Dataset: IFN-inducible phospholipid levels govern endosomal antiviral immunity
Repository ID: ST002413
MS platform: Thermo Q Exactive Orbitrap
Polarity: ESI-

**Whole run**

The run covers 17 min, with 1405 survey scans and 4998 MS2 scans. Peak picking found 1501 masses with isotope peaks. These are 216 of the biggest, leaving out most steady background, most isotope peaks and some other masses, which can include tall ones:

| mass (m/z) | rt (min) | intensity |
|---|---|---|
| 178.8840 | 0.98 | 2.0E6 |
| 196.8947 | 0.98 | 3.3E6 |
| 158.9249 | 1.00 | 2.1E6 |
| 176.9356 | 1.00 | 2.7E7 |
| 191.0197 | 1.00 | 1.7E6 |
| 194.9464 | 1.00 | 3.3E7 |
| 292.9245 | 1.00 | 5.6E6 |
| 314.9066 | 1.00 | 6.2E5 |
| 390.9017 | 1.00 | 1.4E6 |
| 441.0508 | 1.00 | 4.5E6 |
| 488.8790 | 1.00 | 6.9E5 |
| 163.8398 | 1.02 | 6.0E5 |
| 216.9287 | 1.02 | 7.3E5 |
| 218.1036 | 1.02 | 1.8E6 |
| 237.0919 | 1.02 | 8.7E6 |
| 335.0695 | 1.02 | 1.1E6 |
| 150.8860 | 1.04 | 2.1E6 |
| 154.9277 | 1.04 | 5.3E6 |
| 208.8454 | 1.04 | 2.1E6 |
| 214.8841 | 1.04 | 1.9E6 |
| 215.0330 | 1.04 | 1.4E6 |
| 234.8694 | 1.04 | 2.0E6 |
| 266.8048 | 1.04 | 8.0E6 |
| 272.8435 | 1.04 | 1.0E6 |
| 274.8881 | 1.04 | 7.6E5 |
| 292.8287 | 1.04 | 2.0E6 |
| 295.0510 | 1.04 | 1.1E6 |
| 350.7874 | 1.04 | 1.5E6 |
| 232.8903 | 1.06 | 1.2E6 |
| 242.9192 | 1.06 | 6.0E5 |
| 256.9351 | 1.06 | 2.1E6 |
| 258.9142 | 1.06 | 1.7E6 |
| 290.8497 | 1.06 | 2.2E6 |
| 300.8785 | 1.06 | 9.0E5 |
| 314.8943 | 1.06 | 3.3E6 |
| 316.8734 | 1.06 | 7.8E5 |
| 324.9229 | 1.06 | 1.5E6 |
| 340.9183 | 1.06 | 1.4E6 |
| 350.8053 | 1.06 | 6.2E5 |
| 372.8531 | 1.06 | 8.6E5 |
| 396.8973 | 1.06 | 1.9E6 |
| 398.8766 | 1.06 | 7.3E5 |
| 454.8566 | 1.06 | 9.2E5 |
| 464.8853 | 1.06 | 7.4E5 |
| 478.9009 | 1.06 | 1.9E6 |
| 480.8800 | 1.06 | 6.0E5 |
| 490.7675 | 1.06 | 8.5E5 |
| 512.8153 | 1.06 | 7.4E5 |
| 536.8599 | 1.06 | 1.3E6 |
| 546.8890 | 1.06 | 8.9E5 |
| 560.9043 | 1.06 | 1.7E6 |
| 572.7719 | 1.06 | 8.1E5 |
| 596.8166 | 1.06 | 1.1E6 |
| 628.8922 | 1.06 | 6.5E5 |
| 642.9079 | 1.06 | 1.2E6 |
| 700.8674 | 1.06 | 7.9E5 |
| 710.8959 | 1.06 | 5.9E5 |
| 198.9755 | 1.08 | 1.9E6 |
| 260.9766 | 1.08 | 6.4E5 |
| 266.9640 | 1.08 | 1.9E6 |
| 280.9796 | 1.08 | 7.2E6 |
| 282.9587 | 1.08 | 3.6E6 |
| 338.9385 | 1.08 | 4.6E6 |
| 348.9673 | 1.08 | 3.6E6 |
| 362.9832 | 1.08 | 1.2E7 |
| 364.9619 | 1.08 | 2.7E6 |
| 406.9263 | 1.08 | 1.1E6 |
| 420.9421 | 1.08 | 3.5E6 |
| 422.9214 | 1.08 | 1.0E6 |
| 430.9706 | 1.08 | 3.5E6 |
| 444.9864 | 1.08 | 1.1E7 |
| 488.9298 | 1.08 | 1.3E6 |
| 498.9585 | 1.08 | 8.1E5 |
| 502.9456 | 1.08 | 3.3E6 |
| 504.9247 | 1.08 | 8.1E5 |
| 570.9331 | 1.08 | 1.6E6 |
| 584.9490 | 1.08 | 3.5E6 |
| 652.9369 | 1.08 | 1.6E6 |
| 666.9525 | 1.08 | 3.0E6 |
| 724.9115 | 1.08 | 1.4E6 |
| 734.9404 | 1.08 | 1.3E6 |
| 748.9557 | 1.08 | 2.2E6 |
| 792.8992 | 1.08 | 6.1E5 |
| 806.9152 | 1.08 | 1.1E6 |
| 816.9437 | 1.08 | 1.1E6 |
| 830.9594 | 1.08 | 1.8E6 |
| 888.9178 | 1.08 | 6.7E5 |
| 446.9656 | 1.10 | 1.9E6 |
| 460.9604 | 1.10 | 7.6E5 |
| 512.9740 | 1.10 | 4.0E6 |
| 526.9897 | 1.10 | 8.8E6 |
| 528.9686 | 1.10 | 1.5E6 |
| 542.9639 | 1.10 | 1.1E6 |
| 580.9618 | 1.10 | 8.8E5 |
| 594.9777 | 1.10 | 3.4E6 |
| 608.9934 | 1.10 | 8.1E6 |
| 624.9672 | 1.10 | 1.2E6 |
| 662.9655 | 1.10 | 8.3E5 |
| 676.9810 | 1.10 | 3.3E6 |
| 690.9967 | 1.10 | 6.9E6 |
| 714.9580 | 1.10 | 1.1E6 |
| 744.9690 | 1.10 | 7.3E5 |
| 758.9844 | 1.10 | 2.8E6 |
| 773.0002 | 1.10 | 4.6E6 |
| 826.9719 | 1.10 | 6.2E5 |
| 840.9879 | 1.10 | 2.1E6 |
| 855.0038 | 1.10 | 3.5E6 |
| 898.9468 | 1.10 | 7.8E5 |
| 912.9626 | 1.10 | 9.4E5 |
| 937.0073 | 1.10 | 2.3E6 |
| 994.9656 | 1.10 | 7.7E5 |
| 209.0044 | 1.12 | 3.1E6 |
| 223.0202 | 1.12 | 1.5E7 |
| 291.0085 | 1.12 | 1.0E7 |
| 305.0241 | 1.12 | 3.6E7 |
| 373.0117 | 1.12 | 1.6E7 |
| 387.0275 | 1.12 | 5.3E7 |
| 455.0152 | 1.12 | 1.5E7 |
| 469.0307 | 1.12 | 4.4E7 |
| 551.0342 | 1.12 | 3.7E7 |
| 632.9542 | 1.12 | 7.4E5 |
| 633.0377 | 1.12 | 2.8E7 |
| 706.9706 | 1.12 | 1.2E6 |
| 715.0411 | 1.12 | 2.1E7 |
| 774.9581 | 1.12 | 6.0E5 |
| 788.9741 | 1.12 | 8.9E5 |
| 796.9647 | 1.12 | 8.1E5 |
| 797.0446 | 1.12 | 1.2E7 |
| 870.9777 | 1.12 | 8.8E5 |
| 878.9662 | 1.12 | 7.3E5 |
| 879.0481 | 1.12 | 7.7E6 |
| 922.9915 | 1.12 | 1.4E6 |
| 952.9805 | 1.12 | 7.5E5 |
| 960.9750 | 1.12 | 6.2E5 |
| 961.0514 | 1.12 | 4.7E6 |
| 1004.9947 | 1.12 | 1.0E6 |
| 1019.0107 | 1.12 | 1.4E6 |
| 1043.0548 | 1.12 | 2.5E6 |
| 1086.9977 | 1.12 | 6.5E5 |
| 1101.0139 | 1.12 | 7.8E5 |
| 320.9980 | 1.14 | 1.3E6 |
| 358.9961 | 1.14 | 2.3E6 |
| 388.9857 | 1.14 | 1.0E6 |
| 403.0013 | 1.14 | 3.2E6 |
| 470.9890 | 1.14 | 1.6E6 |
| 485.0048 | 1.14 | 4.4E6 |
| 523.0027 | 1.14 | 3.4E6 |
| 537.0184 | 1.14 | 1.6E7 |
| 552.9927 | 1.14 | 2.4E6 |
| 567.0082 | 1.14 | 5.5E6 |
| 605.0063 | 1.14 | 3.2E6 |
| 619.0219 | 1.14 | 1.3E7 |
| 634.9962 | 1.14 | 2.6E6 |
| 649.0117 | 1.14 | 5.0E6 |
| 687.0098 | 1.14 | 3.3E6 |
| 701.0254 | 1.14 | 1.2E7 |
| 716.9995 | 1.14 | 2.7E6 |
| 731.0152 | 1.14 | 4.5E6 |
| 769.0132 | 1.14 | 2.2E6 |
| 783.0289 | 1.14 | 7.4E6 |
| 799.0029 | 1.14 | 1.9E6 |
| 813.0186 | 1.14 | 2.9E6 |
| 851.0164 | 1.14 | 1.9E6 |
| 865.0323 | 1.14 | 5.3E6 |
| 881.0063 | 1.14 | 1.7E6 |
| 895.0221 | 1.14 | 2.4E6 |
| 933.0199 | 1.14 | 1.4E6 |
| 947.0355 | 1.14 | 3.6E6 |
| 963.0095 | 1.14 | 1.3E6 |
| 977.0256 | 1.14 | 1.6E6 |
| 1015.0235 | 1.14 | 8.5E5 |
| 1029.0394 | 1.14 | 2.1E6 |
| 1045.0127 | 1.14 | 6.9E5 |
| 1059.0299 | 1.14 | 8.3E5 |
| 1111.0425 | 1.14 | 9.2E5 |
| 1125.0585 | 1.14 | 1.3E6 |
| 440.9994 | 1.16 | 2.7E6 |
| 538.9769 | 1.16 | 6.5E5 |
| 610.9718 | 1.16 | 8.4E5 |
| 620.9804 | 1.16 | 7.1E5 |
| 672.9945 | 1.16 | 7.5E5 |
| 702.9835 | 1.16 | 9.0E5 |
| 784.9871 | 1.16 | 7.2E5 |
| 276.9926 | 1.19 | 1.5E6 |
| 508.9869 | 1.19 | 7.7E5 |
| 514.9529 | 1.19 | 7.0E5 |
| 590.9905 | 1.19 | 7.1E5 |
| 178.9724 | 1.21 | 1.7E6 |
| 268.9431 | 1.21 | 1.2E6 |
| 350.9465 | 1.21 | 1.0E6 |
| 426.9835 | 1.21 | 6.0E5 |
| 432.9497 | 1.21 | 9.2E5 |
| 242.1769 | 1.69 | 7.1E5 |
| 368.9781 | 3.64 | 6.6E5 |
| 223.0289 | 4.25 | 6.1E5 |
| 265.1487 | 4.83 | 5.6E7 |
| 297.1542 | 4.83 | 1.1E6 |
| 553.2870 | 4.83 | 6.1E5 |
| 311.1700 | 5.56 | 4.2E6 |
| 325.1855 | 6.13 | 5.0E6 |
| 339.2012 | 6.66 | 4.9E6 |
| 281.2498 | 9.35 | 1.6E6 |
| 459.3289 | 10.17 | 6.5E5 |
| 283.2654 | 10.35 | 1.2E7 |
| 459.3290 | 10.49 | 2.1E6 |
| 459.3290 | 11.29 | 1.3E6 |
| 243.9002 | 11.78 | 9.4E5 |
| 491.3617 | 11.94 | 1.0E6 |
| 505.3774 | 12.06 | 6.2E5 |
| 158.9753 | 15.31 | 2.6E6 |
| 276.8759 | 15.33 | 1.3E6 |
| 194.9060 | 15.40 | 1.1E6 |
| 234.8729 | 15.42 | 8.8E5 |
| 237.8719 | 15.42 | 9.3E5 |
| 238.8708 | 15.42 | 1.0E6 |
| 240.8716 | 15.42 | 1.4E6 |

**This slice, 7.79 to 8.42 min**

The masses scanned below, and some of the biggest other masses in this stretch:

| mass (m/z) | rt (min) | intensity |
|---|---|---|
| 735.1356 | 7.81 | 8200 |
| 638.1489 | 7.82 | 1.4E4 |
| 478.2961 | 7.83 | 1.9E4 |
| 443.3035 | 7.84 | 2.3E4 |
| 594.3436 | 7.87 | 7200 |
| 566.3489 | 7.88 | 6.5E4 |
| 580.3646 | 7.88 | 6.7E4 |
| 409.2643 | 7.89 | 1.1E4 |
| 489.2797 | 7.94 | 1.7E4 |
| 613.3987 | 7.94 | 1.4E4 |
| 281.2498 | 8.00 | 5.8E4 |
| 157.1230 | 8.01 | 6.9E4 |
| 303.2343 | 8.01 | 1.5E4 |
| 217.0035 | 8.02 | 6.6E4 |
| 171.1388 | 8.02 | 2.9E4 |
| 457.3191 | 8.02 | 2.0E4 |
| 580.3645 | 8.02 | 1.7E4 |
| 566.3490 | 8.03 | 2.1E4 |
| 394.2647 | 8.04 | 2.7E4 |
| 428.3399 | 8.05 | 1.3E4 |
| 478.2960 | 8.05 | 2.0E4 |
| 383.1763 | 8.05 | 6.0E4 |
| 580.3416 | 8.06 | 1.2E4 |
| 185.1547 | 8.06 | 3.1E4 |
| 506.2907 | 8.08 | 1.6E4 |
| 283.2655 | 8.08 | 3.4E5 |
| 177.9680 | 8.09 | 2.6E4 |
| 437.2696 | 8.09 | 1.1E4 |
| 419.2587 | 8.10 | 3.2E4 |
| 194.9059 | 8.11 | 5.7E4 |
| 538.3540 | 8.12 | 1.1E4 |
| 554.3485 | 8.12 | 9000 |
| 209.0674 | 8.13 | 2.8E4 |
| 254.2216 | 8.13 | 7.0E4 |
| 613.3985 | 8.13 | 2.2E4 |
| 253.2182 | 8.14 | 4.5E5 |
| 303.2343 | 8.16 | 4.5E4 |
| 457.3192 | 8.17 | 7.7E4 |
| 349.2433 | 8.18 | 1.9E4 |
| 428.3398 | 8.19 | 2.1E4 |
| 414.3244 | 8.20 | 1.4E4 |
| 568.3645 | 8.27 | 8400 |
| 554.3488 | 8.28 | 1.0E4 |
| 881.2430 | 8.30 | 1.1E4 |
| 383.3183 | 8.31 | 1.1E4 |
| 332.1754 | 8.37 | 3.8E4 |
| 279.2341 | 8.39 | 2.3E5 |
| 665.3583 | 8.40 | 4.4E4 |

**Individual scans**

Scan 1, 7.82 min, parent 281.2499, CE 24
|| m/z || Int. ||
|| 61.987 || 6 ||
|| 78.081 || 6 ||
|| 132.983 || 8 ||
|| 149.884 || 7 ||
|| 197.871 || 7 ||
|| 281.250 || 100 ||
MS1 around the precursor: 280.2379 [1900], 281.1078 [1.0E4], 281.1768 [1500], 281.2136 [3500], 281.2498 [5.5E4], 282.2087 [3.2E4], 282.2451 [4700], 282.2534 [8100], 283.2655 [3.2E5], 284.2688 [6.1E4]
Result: Ion formula probably C18H33O2-. A better scan would help confirm this.

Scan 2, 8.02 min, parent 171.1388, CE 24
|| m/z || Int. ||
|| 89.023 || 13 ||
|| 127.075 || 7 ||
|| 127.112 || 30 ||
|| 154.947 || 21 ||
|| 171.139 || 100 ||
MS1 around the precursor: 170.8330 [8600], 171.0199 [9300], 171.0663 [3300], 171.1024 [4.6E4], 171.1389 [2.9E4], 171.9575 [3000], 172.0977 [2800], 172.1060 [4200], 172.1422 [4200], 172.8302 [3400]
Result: Ion formula probably C10H19O2-. A better scan would help confirm this. The spectrum may be mixed.

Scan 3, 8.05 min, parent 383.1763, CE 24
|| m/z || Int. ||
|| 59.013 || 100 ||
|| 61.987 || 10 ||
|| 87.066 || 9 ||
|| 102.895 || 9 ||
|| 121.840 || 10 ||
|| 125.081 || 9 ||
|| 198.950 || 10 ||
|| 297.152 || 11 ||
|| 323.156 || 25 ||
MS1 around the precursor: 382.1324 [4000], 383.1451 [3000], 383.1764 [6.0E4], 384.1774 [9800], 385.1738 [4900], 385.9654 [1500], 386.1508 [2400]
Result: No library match. Formula: undetermined. Neutral losses: C2H4O2 to 323.156.

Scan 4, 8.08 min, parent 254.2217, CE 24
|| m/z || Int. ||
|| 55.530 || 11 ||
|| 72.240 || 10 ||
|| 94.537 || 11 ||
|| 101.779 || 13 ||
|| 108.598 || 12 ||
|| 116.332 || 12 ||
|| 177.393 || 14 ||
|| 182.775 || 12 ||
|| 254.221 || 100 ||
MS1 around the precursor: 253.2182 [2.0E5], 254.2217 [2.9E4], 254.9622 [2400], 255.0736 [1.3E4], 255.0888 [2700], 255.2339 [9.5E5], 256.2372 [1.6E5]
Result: Ion formula probably C16H29O2-. The selected precursor is its M+1 isotope peak.

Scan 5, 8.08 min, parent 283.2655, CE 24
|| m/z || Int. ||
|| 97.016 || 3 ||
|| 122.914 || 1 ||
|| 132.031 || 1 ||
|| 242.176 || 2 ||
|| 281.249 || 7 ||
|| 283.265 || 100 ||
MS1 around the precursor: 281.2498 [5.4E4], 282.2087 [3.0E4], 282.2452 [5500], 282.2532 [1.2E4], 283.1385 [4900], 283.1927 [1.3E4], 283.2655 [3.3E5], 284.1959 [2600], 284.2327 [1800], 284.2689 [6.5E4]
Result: Ion formula probably C18H35O2-.

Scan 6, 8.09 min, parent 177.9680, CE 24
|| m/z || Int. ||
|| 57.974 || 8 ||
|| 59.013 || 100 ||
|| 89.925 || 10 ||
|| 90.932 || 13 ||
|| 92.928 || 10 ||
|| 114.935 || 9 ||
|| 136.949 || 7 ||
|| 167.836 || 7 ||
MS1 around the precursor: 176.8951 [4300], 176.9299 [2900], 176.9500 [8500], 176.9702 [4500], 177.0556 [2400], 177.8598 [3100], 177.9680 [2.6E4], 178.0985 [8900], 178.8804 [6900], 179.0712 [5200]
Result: Likely inorganic or metal-containing ion. Confidence 0.80.

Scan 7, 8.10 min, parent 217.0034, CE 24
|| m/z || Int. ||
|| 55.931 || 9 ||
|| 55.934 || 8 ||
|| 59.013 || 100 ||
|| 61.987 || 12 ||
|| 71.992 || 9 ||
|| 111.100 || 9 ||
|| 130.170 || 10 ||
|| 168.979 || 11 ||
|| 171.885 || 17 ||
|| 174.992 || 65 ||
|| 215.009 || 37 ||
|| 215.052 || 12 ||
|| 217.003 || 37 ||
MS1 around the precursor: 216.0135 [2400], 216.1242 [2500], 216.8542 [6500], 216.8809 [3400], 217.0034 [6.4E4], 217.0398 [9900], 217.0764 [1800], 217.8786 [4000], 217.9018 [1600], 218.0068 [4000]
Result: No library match. Formula: undetermined. Neutral losses: C2H2O to 174.992.

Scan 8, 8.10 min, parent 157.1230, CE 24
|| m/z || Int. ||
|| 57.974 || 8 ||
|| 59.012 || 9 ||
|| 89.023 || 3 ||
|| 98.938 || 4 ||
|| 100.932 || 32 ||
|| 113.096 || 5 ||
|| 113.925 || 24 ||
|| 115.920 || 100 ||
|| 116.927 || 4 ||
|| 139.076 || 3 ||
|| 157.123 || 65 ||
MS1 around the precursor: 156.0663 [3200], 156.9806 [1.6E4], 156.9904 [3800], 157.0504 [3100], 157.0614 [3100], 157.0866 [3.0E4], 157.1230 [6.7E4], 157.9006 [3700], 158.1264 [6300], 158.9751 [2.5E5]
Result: Ion formula probably C9H17O2-. Some main peaks are unassigned, so the spectrum may be mixed. The spectrum may be mixed.

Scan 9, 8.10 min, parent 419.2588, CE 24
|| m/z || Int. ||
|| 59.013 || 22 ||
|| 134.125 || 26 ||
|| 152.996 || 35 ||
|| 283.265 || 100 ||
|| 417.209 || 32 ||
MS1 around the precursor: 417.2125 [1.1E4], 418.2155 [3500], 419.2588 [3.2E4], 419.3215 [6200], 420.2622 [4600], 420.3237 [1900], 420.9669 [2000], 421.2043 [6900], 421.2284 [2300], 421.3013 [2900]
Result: Ion formula probably C21H40O6P-. A better scan would help confirm this. Confidence 0.70.
Fragment ions: 59.013 C2H3O2-; 152.996 C3H6O5P-; 283.265 C18H35O2-
Candidates for C21H41O6P [M-H]-, with the chance of each: CPA(18:0/0:0), CCCCCCCCCCCCCCCCCC(=O)OCC1COP(=O)(O)O1 (0.30); other (0.70)

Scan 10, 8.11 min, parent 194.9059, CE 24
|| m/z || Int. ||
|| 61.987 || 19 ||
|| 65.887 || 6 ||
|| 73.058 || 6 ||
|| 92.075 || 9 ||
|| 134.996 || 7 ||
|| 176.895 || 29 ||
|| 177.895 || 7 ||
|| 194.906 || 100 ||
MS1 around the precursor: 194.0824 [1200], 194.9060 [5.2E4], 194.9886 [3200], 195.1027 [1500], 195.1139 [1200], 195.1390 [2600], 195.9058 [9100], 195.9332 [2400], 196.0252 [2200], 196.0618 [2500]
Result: Likely inorganic or metal-containing ion. Confidence 0.80.

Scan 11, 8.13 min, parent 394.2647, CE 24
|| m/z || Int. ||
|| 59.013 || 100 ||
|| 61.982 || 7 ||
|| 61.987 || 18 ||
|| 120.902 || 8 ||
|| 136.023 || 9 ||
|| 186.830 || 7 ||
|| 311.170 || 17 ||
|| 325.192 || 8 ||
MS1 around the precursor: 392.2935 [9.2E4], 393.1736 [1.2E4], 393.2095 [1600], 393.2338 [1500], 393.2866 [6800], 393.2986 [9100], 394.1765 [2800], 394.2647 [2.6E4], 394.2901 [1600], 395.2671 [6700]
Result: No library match. Tentative formulas, best first: C19H40NO5S-, score 0.28.

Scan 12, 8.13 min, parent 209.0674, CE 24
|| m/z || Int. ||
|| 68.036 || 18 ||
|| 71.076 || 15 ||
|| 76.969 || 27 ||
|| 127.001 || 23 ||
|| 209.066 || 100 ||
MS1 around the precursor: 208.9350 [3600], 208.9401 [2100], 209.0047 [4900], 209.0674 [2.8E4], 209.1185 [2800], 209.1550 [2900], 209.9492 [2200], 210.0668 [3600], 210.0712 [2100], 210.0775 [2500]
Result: Likely inorganic or metal-containing ion. A better scan would help confirm this. Confidence 0.78.

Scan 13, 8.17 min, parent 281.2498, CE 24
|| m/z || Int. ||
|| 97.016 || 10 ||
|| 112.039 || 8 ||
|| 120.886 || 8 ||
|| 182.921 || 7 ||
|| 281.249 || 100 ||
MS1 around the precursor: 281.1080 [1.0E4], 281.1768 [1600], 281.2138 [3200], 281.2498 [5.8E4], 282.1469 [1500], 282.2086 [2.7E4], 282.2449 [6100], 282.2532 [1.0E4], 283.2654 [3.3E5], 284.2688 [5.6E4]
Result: Ion formula probably C18H33O2-. A better scan would help confirm this.

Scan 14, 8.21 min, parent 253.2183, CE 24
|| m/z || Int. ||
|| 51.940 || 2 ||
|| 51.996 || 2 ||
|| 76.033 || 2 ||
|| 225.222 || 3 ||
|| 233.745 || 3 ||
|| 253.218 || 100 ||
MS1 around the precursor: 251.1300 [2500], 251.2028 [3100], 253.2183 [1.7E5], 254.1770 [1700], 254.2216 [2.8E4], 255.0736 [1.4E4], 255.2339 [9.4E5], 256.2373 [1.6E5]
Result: C16H29O2-; most likely C16H30O2 as [M-H]-. No structure assigned. A better scan would help confirm this. Confidence 0.79.
Fragment ions: 225.222 C15H29O- loss of CO; 253.218 C16H29O2- (precursor)

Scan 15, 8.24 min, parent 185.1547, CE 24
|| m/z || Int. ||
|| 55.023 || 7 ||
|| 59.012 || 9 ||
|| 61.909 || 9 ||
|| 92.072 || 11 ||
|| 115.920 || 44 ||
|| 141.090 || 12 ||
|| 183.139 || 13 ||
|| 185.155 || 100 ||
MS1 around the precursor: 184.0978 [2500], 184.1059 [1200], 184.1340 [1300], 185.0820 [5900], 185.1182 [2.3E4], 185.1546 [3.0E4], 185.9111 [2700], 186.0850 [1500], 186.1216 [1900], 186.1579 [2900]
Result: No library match. Formula: undetermined. The spectrum may be mixed.

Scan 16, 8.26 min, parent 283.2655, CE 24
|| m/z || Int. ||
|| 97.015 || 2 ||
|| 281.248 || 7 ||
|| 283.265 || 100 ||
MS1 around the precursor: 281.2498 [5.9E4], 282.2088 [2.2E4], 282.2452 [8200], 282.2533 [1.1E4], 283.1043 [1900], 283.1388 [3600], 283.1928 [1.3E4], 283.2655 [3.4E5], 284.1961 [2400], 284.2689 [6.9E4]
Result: C18H35O2-; most likely C18H36O2 as [M-H]-. No structure assigned.

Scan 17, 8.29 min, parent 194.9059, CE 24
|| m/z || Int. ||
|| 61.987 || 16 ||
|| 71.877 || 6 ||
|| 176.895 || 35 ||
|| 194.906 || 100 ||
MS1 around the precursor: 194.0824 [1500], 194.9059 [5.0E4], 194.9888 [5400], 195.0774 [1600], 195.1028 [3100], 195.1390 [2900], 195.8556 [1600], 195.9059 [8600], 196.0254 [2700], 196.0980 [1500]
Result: Likely inorganic or metal-containing ion. A better scan would help confirm this. Confidence 0.78.

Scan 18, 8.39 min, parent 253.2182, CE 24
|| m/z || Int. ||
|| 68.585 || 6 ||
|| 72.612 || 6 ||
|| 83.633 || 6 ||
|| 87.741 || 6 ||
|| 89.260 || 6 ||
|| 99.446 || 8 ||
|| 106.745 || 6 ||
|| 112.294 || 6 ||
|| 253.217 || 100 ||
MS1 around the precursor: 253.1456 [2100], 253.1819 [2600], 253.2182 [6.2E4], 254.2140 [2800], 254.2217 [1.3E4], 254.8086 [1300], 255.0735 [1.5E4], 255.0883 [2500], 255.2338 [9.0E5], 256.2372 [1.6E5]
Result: Ion formula probably C16H29O2-. A better scan would help confirm this.

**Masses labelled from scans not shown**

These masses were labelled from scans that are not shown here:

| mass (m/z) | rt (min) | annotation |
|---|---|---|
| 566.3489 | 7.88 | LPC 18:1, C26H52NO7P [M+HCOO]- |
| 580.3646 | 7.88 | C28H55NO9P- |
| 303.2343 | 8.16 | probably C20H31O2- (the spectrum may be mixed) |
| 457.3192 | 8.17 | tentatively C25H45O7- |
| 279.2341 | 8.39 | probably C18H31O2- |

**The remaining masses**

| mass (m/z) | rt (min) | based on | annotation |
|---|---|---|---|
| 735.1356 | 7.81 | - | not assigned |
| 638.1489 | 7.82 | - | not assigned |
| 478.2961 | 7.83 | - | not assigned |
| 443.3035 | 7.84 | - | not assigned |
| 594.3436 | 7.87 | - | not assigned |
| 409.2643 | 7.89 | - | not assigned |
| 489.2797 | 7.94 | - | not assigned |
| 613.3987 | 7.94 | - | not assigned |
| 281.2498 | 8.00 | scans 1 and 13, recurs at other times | tentatively C18H33O2- (perhaps background, or a peak's tail) |
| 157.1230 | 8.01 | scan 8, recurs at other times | tentatively C9H17O2- (the spectrum may be mixed) (perhaps background, or a peak's tail) |
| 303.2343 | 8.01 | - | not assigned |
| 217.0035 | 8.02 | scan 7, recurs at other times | not assigned (perhaps background, or a peak's tail) |
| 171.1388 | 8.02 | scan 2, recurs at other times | tentatively C10H19O2- (the spectrum may be mixed) (perhaps background, or a peak's tail) |
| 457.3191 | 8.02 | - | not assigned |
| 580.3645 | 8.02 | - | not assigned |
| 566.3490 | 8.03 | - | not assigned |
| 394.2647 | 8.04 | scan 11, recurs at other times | not assigned (perhaps background, or a peak's tail) |
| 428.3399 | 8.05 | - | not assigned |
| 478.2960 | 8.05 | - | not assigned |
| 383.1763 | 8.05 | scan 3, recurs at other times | not assigned (perhaps background, or a peak's tail) |
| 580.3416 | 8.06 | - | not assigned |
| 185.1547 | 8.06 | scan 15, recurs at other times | not assigned (perhaps background, or a peak's tail) |
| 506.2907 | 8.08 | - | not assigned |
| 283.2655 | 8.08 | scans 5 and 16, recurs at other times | probably C18H36O2 [M-H]- (perhaps background, or a peak's tail) |
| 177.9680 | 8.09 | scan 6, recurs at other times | probably an inorganic or metal-containing ion (perhaps background, or a peak's tail) |
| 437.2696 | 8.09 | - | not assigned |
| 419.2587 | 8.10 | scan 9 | tentatively C21H40O6P- |
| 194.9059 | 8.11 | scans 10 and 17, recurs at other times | probably an inorganic or metal-containing ion (perhaps background, or a peak's tail) |
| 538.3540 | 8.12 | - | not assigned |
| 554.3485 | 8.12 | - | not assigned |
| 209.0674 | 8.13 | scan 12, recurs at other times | probably an inorganic or metal-containing ion (perhaps background, or a peak's tail) |
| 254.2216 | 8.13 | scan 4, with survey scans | probably an isotope peak of 253.2182 |
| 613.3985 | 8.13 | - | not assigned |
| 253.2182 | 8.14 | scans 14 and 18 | probably C16H30O2 [M-H]- |
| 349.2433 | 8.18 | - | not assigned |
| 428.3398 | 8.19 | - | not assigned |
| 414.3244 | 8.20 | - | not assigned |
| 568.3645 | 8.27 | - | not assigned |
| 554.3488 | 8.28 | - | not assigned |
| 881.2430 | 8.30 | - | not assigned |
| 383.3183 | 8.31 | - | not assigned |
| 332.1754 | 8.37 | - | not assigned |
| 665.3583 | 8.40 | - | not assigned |